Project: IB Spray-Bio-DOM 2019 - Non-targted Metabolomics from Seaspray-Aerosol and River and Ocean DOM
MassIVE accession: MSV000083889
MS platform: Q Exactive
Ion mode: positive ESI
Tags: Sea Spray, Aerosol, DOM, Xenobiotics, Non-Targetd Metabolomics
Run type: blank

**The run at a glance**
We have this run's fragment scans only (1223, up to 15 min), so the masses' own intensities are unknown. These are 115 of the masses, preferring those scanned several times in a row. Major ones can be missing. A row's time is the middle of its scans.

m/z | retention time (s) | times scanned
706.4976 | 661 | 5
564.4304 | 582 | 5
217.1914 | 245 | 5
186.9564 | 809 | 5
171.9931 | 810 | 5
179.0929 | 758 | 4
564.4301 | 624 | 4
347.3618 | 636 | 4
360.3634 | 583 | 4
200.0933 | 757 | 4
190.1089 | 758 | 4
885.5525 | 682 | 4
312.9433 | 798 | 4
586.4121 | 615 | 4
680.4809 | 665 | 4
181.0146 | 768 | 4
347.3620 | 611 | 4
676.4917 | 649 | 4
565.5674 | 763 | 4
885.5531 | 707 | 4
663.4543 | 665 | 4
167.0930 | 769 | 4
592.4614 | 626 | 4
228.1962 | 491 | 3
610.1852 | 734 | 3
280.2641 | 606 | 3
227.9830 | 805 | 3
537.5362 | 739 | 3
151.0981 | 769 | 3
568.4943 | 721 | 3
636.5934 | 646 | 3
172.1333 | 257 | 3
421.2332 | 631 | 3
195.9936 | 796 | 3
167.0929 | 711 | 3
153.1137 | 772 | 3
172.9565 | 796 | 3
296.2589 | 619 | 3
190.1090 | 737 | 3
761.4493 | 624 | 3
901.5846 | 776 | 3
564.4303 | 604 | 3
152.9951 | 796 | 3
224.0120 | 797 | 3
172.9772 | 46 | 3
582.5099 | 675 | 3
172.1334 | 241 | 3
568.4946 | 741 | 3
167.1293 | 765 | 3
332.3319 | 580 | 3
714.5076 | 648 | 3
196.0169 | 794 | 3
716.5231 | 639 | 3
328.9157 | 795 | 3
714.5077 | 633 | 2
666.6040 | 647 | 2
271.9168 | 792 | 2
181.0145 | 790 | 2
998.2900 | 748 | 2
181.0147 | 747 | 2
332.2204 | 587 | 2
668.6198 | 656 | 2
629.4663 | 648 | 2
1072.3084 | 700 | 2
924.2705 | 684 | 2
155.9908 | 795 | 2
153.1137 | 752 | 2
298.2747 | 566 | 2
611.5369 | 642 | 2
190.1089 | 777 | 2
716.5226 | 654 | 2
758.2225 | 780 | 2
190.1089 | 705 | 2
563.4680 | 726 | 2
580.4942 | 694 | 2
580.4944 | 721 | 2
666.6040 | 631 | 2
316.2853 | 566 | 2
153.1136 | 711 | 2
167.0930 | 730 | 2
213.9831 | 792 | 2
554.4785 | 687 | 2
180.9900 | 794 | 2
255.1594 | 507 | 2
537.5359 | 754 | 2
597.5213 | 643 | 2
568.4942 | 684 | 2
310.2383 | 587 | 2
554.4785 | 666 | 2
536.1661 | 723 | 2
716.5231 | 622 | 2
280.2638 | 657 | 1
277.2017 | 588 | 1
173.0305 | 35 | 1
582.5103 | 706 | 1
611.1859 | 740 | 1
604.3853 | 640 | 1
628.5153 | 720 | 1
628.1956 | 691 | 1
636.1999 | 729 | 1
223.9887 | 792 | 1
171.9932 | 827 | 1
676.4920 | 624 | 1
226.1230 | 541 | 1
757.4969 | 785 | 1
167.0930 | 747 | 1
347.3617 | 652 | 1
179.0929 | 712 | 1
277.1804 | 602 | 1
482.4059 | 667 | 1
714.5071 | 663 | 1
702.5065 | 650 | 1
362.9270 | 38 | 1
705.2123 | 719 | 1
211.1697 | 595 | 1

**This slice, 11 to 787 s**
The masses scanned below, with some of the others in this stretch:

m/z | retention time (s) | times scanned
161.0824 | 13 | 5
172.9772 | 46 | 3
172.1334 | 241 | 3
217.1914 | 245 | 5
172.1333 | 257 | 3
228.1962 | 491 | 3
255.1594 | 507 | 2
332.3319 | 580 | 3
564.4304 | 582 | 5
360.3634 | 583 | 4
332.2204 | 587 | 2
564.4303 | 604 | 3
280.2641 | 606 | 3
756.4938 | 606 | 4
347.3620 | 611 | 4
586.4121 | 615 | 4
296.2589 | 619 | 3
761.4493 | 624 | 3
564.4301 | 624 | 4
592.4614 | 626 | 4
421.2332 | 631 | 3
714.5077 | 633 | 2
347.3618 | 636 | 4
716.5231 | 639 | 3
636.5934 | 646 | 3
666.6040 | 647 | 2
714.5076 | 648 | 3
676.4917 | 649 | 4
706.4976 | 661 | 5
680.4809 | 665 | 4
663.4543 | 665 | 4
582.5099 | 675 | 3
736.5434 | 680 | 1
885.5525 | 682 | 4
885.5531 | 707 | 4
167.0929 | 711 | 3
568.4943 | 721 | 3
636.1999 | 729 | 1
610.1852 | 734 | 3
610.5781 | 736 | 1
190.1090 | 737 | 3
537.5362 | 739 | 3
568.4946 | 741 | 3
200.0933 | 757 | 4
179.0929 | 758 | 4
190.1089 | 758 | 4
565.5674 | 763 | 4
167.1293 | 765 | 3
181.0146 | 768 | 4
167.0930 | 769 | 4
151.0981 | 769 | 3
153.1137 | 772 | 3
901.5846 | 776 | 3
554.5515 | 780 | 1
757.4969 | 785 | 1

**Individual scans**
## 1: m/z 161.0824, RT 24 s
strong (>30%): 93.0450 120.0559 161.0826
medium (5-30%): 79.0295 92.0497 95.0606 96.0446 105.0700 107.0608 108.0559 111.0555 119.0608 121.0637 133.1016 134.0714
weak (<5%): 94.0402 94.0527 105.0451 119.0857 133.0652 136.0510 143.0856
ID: The ion is C8H9N4+. Confidence 0.97.
Assigned peaks: 161.0826 = C8H9N4+ precursor; 134.0714 = C7H8N3+ (HCN lost); 121.0637 = C6H7N3+•; 120.0559 = C6H6N3+ (C2H3N lost); 119.0608 = C7H7N2+ (CH2N2 lost); 108.0559 = C5H6N3+ (C3H3N lost); 107.0608 = C6H7N2+ (C2H2N2 lost); 105.0451 = C6H5N2+ (C2H4N2 lost); 95.0606 = C5H7N2+ (C3H2N2 lost); 94.0402 = C4H4N3+ (C4H5N lost); 93.0450 = C5H5N2+ (C3H4N2 lost); 92.0497 = C6H6N+ (C2H3N3 lost); 79.0295 = C4H3N2+ (C4H6N2 lost)

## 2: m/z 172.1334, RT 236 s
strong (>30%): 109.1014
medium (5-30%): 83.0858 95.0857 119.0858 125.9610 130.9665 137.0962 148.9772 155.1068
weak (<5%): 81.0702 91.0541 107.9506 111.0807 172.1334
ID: The ion is C9H18NO2+. Confidence 1.00.
Assigned peaks: 172.1334 = C9H18NO2+ precursor; 155.1068 = C9H15O2+ (NH3 lost); 137.0962 = C9H13O+ (H2O + NH3 lost); 119.0858 = C9H11+ (2 H2O + NH3 lost); 111.0807 = C7H11O+ (C2H7NO lost); 109.1014 = C8H13+ (CH5NO2 lost); 95.0857 = C7H11+ (C2H7NO2 lost); 83.0858 = C6H11+ (C3H7NO2 lost); 81.0702 = C6H9+ (C3H9NO2 lost)

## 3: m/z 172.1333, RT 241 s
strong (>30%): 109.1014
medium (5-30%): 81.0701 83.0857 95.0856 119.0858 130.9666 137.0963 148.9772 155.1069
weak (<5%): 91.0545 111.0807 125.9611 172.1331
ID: The ion is C9H18NO2+. Confidence 1.00.
Assigned peaks: 172.1331 = C9H18NO2+ precursor; 155.1069 = C9H15O2+ (NH3 lost); 137.0963 = C9H13O+ (H2O + NH3 lost); 119.0858 = C9H11+ (2 H2O + NH3 lost); 109.1014 = C8H13+ (CH5NO2 lost); 95.0856 = C7H11+ (C2H7NO2 lost); 83.0857 = C6H11+ (C3H7NO2 lost); 81.0701 = C6H9+ (C3H9NO2 lost)

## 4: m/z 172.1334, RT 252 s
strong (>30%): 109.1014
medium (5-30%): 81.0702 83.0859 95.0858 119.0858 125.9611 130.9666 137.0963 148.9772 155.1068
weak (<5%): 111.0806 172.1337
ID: The ion is C9H18NO2+. Confidence 1.00.
Assigned peaks: 172.1337 = C9H18NO2+ precursor; 155.1068 = C9H15O2+ (NH3 lost); 137.0963 = C9H13O+ (H2O + NH3 lost); 119.0858 = C9H11+ (2 H2O + NH3 lost); 111.0806 = C7H11O+ (C2H7NO lost); 109.1014 = C8H13+ (CH5NO2 lost); 95.0858 = C7H11+ (C2H7NO2 lost); 83.0859 = C6H11+ (C3H7NO2 lost); 81.0702 = C6H9+ (C3H9NO2 lost)

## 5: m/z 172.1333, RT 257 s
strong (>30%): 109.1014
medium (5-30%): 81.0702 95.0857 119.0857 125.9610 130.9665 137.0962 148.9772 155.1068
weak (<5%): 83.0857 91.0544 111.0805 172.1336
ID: The ion is C9H18NO2+. Confidence 1.00.
Assigned peaks: 172.1336 = C9H18NO2+ precursor; 155.1068 = C9H15O2+ (NH3 lost); 137.0962 = C9H13O+ (H2O + NH3 lost); 119.0857 = C9H11+ (2 H2O + NH3 lost); 109.1014 = C8H13+ (CH5NO2 lost); 95.0857 = C7H11+ (C2H7NO2 lost); 83.0857 = C6H11+ (C3H7NO2 lost); 81.0702 = C6H9+ (C3H9NO2 lost)

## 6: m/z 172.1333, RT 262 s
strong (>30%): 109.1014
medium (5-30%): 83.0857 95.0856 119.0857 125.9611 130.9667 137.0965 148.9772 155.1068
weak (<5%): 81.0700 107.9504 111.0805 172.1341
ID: Likely formula C9H14O2 ([M+NH4]+, ion C9H18NO2+). Confidence 0.81.
Assigned peaks: 172.1341 = C9H18NO2+ precursor; 155.1068 = C9H15O2+ (NH3 lost); 137.0965 = C9H13O+ (H2O + NH3 lost); 119.0857 = C9H11+ (2 H2O + NH3 lost); 109.1014 = C8H13+ (CH5NO2 lost); 95.0856 = C7H11+ (C2H7NO2 lost); 83.0857 = C6H11+ (C3H7NO2 lost); 81.0700 = C6H9+ (C3H9NO2 lost)

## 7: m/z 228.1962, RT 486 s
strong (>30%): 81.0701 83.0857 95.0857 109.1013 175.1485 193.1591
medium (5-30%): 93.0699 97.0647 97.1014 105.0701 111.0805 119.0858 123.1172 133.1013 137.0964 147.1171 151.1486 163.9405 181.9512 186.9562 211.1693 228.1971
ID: The ion is C13H26NO2+. Confidence 1.00. Class: Fatty Acyls.
Assigned peaks: 228.1971 = C13H26NO2+ precursor; 211.1693 = C13H23O2+ (NH3 lost); 193.1591 = C13H21O+ (H2O + NH3 lost); 175.1485 = C13H19+ (2 H2O + NH3 lost); 151.1486 = C11H19+ (C2H7NO2 lost); 147.1171 = C11H15+; 133.1013 = C10H13+; 123.1172 = C9H15+ (C4H11NO2 lost); 119.0858 = C9H11+; 111.0805 = C7H11O+ (C6H15NO lost); 109.1013 = C8H13+ (C5H13NO2 lost); 105.0701 = C8H9+; 97.1014 = C7H13+ (C6H13NO2 lost); 97.0647 = C6H9O+ (C7H17NO lost); 95.0857 = C7H11+ (C6H15NO2 lost); 93.0699 = C7H9+; 83.0857 = C6H11+ (C7H15NO2 lost); 81.0701 = C6H9+ (C7H17NO2 lost)

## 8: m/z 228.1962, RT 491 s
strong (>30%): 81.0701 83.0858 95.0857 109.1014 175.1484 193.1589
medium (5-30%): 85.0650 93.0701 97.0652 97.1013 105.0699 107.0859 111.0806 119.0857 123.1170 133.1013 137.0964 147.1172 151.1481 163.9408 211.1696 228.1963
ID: The ion is C13H26NO2+. Confidence 1.00. Class: Fatty Acyls.
Assigned peaks: 228.1963 = C13H26NO2+ precursor; 211.1696 = C13H23O2+ (NH3 lost); 193.1589 = C13H21O+ (H2O + NH3 lost); 175.1484 = C13H19+ (2 H2O + NH3 lost); 151.1481 = C11H19+ (C2H7NO2 lost); 147.1172 = C11H15+; 133.1013 = C10H13+; 123.1170 = C9H15+ (C4H11NO2 lost); 119.0857 = C9H11+; 111.0806 = C7H11O+ (C6H15NO lost); 109.1014 = C8H13+ (C5H13NO2 lost); 107.0859 = C8H11+; 105.0699 = C8H9+; 97.1013 = C7H13+ (C6H13NO2 lost); 97.0652 = C6H9O+ (C7H17NO lost); 95.0857 = C7H11+ (C6H15NO2 lost); 93.0701 = C7H9+; 85.0650 = C5H9O+ (C8H17NO lost); 83.0858 = C6H11+ (C7H15NO2 lost); 81.0701 = C6H9+ (C7H17NO2 lost)

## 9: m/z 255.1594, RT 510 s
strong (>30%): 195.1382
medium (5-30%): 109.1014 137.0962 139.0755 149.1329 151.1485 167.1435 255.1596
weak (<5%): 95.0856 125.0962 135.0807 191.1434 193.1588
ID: The ion is C14H23O4+. Confidence 0.99.
Assigned peaks: 255.1596 = C14H23O4+ precursor; 195.1382 = C12H19O2+ (C2H4O2 lost); 167.1435 = C11H19O+ (C3H4O3 lost); 151.1485 = C11H19+ (C3H4O4 lost); 149.1329 = C11H17+ (C3H6O4 lost); 139.0755 = C8H11O2+ (C6H12O2 lost); 137.0962 = C9H13O+ (C5H10O3 lost); 125.0962 = C8H13O+ (C6H10O3 lost); 109.1014 = C8H13+ (C6H10O4 lost); 95.0856 = C7H11+ (C7H12O4 lost)

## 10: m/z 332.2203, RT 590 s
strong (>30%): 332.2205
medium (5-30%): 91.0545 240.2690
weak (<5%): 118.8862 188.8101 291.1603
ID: The ion is C18H31NNaO3+. This ion alone may not settle the call. Confidence 0.98.
Assigned peaks: 332.2205 = C18H31NNaO3+ precursor; 91.0545 = C7H7+

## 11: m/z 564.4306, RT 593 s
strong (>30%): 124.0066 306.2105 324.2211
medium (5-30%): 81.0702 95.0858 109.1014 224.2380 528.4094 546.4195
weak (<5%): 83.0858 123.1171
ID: Likely formula C30H61NO6S ([M+H]+, ion C30H62NO6S+). Confidence 0.99.
Assigned peaks: 546.4195 = C30H60NO5S+ (H2O lost); 528.4094 = C30H58NO4S+ (2 H2O lost); 324.2211 = C15H34NO4S+; 306.2105 = C15H32NO3S+; 224.2380 = C15H30N+; 124.0066 = C2H6NO3S+; 109.1014 = C8H13+; 95.0858 = C7H11+; 81.0702 = C6H9+
Chance of each structure for C30H61NO6S [M+H]+: CCCCCCCCCCCCCC(O)C(=O)NC(CS(=O)(=O)O)C(O)CCCCCCCCCCCC, p=0.13; not listed, p=0.87

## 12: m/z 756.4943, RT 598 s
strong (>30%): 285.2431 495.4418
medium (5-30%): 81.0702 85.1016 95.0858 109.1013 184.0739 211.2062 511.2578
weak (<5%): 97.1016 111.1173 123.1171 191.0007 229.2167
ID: Fragments are those of a sulfoquinovosyldiacylglycerol. Mass fits SQDG 14:0_14:0, C37H70O12S, as [M+NH4]+.
Assigned peaks: 511.2578 = C23H43O10S+; 495.4418 = C31H59O4+; 285.2431 = C17H33O3+; 229.2167 = C14H29O2+; 211.2062 = C14H27O+; 123.1171 = C9H15+; 109.1013 = C8H13+; 97.1016 = C7H13+; 95.0858 = C7H11+; 85.1016 = C6H13+; 81.0702 = C6H9+

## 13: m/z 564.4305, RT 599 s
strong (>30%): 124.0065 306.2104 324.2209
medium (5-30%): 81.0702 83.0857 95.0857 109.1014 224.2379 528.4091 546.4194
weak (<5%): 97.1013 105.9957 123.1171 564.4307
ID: Likely formula C30H61NO6S ([M+H]+, ion C30H62NO6S+). Confidence 0.99. Class: Fatty Acyls.
Assigned peaks: 564.4307 = C30H62NO6S+ precursor; 546.4194 = C30H60NO5S+ (H2O lost); 528.4091 = C30H58NO4S+ (2 H2O lost); 324.2209 = C15H34NO4S+; 306.2104 = C15H32NO3S+; 224.2379 = C15H30N+; 124.0065 = C2H6NO3S+; 123.1171 = C9H15+; 109.1014 = C8H13+; 95.0857 = C7H11+; 83.0857 = C6H11+; 81.0702 = C6H9+
Chance of each structure for C30H61NO6S [M+H]+: CCCCCCCCCCCCCC(O)C(=O)NC(CS(=O)(=O)O)C(O)CCCCCCCCCCCC, p=0.13; not listed, p=0.87

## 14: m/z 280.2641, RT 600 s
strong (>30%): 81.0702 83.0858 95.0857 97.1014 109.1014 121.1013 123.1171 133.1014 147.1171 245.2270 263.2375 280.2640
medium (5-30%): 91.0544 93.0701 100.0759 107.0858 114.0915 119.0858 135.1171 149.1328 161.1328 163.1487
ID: The ion is C18H34NO+. Confidence 0.99. Class: Fatty Acyls.
Assigned peaks: 280.2640 = C18H34NO+ precursor; 263.2375 = C18H31O+ (NH3 lost); 245.2270 = C18H29+ (H2O + NH3 lost); 163.1487 = C12H19+ (C6H15NO lost); 149.1328 = C11H17+ (C7H17NO lost); 147.1171 = C11H15+; 135.1171 = C10H15+ (C8H19NO lost); 133.1014 = C10H13+; 123.1171 = C9H15+ (C9H19NO lost); 121.1013 = C9H13+ (C9H21NO lost); 119.0858 = C9H11+; 114.0915 = C6H12NO+ (C12H22 lost); 109.1014 = C8H13+ (C10H21NO lost); 107.0858 = C8H11+ (C10H23NO lost); 100.0759 = C5H10NO+ (C13H24 lost); 97.1014 = C7H13+ (C11H21NO lost); 95.0857 = C7H11+ (C11H23NO lost); 93.0701 = C7H9+ (C11H25NO lost); 91.0544 = C7H7+; 83.0858 = C6H11+ (C12H23NO lost); 81.0702 = C6H9+ (C12H25NO lost)

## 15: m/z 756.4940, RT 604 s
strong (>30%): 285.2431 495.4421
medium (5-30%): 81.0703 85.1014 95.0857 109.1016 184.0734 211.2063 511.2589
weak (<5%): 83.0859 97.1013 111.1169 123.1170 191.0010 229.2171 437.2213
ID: SQDG 14:0_14:0, C37H70O12S, [M+NH4]+; sulfoquinovosyldiacylglycerol by its class-specific fragments. The spectrum gives chain length, not branching or attachment site.
Assigned peaks: 511.2589 = C23H43O10S+; 495.4421 = C31H59O4+; 437.2213 = C20H37O8S+; 285.2431 = C17H33O3+; 211.2063 = C14H27O+; 191.0010 = C6H7O5S+; 123.1170 = C9H15+; 109.1016 = C8H13+; 95.0857 = C7H11+; 85.1014 = C6H13+; 81.0703 = C6H9+

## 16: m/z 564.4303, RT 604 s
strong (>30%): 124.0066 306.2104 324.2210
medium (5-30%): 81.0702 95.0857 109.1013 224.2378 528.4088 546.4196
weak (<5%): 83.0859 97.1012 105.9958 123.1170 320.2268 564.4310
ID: Likely formula C30H61NO6S ([M+H]+, ion C30H62NO6S+). Confidence 0.99. Class: Fatty Acyls.
Assigned peaks: 564.4310 = C30H62NO6S+ precursor; 546.4196 = C30H60NO5S+ (H2O lost); 528.4088 = C30H58NO4S+ (2 H2O lost); 324.2210 = C15H34NO4S+; 320.2268 = C16H34NO3S+; 306.2104 = C15H32NO3S+; 224.2378 = C15H30N+; 124.0066 = C2H6NO3S+; 123.1170 = C9H15+; 109.1013 = C8H13+; 95.0857 = C7H11+; 83.0859 = C6H11+; 81.0702 = C6H9+
Chance of each structure for C30H61NO6S [M+H]+: CCCCCCCCCCCCCC(O)C(=O)NC(CS(=O)(=O)O)C(O)CCCCCCCCCCCC, p=0.13; not listed, p=0.87

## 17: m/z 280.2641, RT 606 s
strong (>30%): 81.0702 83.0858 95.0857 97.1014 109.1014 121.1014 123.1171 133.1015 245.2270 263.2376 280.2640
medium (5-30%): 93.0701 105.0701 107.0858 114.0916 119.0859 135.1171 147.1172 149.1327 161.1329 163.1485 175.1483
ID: The ion is C18H34NO+. Confidence 0.99. Class: Fatty Acyls.
Assigned peaks: 280.2640 = C18H34NO+ precursor; 263.2376 = C18H31O+ (NH3 lost); 245.2270 = C18H29+ (H2O + NH3 lost); 163.1485 = C12H19+ (C6H15NO lost); 149.1327 = C11H17+ (C7H17NO lost); 147.1172 = C11H15+; 135.1171 = C10H15+ (C8H19NO lost); 133.1015 = C10H13+; 123.1171 = C9H15+ (C9H19NO lost); 121.1014 = C9H13+ (C9H21NO lost); 119.0859 = C9H11+; 114.0916 = C6H12NO+ (C12H22 lost); 109.1014 = C8H13+ (C10H21NO lost); 107.0858 = C8H11+ (C10H23NO lost); 105.0701 = C8H9+; 97.1014 = C7H13+ (C11H21NO lost); 95.0857 = C7H11+ (C11H23NO lost); 93.0701 = C7H9+ (C11H25NO lost); 83.0858 = C6H11+ (C12H23NO lost); 81.0702 = C6H9+ (C12H25NO lost)

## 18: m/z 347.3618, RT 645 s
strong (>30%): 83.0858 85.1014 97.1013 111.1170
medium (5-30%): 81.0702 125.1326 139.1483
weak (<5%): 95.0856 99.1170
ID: By mass alone: 139.1483 C10H19+, 125.1326 C9H17+, 111.1170 C8H15+, 97.1013 C7H13+, 85.1014 C6H13+, 83.0858 C6H11+, 81.0702 C6H9+. Formula: undetermined. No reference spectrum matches.

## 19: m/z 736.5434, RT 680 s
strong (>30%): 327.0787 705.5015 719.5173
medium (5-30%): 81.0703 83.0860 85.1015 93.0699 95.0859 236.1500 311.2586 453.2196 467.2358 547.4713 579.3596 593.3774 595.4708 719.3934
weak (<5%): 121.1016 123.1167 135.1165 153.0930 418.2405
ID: Neutral losses: NH3 to 719.5173, CH5N to 705.5015. By mass alone: 95.0859 C7H11+, 93.0699 C7H9+, 85.1015 C6H13+, 83.0860 C6H11+, 81.0703 C6H9+. Formula: undetermined. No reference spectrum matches.

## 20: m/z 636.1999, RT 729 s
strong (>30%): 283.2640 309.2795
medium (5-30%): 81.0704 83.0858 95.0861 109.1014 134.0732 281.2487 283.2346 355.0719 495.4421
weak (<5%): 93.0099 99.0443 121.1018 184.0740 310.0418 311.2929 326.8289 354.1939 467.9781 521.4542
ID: By mass alone: 109.1014 C8H13+, 95.0861 C7H11+, 83.0858 C6H11+, 81.0704 C6H9+. Formula: undetermined. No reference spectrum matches.

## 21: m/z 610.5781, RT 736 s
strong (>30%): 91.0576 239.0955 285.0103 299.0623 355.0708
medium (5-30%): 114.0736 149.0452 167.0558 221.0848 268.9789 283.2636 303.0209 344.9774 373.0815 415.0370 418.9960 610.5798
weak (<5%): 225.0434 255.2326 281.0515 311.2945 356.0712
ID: Reads as siloxane background ion. Confidence 0.95.

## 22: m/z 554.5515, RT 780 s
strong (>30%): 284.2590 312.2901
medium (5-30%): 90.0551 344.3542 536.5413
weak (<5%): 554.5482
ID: A weak lead: Cer 35:0;O2, C35H71NO3, [M+H]+. Confidence 0.62.
Assigned peaks: 554.5482 = C35H72NO3+ precursor; 536.5413 = C35H70NO2+ (H2O lost); 312.2901 = C19H38NO2+; 284.2590 = C17H34NO2+; 90.0551 = C3H8NO2+

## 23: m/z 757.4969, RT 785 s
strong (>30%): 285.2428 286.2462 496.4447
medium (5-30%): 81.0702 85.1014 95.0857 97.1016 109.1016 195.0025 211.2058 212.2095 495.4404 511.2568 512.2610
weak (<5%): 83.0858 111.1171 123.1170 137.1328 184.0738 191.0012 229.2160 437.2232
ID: By mass alone: 109.1016 C8H13+, 97.1016 C7H13+, 95.0857 C7H11+, 85.1014 C6H13+, 81.0702 C6H9+. Formula: undetermined. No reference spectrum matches.

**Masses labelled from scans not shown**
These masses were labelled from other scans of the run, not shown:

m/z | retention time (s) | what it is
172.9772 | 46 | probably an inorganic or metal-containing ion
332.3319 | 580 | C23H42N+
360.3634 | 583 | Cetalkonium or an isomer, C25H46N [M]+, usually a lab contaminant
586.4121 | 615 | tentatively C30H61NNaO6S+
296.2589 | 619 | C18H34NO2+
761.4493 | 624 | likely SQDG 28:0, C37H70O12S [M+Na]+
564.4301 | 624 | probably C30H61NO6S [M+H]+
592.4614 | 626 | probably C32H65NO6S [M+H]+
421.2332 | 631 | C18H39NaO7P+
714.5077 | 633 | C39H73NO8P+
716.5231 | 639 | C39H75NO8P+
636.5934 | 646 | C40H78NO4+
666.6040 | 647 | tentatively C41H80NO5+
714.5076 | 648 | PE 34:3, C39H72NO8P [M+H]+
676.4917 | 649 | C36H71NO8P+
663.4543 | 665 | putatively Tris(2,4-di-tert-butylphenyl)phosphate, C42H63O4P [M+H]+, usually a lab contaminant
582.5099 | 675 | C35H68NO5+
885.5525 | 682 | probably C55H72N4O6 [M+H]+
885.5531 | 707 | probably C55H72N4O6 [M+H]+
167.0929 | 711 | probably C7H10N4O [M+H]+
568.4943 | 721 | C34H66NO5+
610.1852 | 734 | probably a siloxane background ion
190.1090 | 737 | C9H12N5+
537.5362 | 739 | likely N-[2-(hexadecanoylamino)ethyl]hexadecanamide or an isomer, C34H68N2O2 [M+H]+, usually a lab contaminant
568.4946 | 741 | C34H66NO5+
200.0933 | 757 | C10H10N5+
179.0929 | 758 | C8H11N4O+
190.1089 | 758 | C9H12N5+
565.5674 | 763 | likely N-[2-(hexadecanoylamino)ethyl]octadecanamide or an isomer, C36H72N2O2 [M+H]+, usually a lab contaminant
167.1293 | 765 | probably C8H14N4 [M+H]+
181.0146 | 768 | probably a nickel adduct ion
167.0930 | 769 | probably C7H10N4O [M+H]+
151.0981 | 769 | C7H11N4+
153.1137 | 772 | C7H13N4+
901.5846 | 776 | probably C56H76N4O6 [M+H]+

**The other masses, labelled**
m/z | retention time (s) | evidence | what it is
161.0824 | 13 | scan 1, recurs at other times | C8H9N4+ (perhaps background, or a peak's tail)
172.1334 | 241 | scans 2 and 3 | C9H18NO2+
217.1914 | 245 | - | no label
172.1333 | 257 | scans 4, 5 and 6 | probably C9H14O2 [M+NH4]+
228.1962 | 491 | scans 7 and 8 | C13H26NO2+
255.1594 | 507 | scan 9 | C14H23O4+
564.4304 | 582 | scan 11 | probably C30H61NO6S [M+H]+
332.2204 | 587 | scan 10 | probably C18H31NNaO3+
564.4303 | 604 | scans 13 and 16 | probably C30H61NO6S [M+H]+
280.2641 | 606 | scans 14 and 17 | C18H34NO+
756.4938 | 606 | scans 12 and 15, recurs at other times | SQDG 14:0_14:0, C37H70O12S [M+NH4]+ (perhaps background, or a peak's tail)
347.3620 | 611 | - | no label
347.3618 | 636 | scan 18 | no label
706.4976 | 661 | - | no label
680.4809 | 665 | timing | probably [M+NH4]+ of the molecule that gives 663.4543 (putatively Tris(2,4-di-tert-butylphenyl)phosphate), usually a lab contaminant
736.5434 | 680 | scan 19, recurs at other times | no label (perhaps background, or a peak's tail)
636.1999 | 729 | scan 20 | no label
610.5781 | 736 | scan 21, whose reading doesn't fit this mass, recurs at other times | no label (perhaps background, or a peak's tail)
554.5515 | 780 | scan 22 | tentatively Cer 35:0;O2, C35H71NO3 [M+H]+
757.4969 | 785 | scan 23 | no label

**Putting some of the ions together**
- At 665 s, 2 masses probably come from one molecule, putatively Tris(2,4-di-tert-butylphenyl)phosphate (C42H63O4P), usually a lab contaminant: 663.4543 [M+H]+ and 680.4809 [M+NH4]+.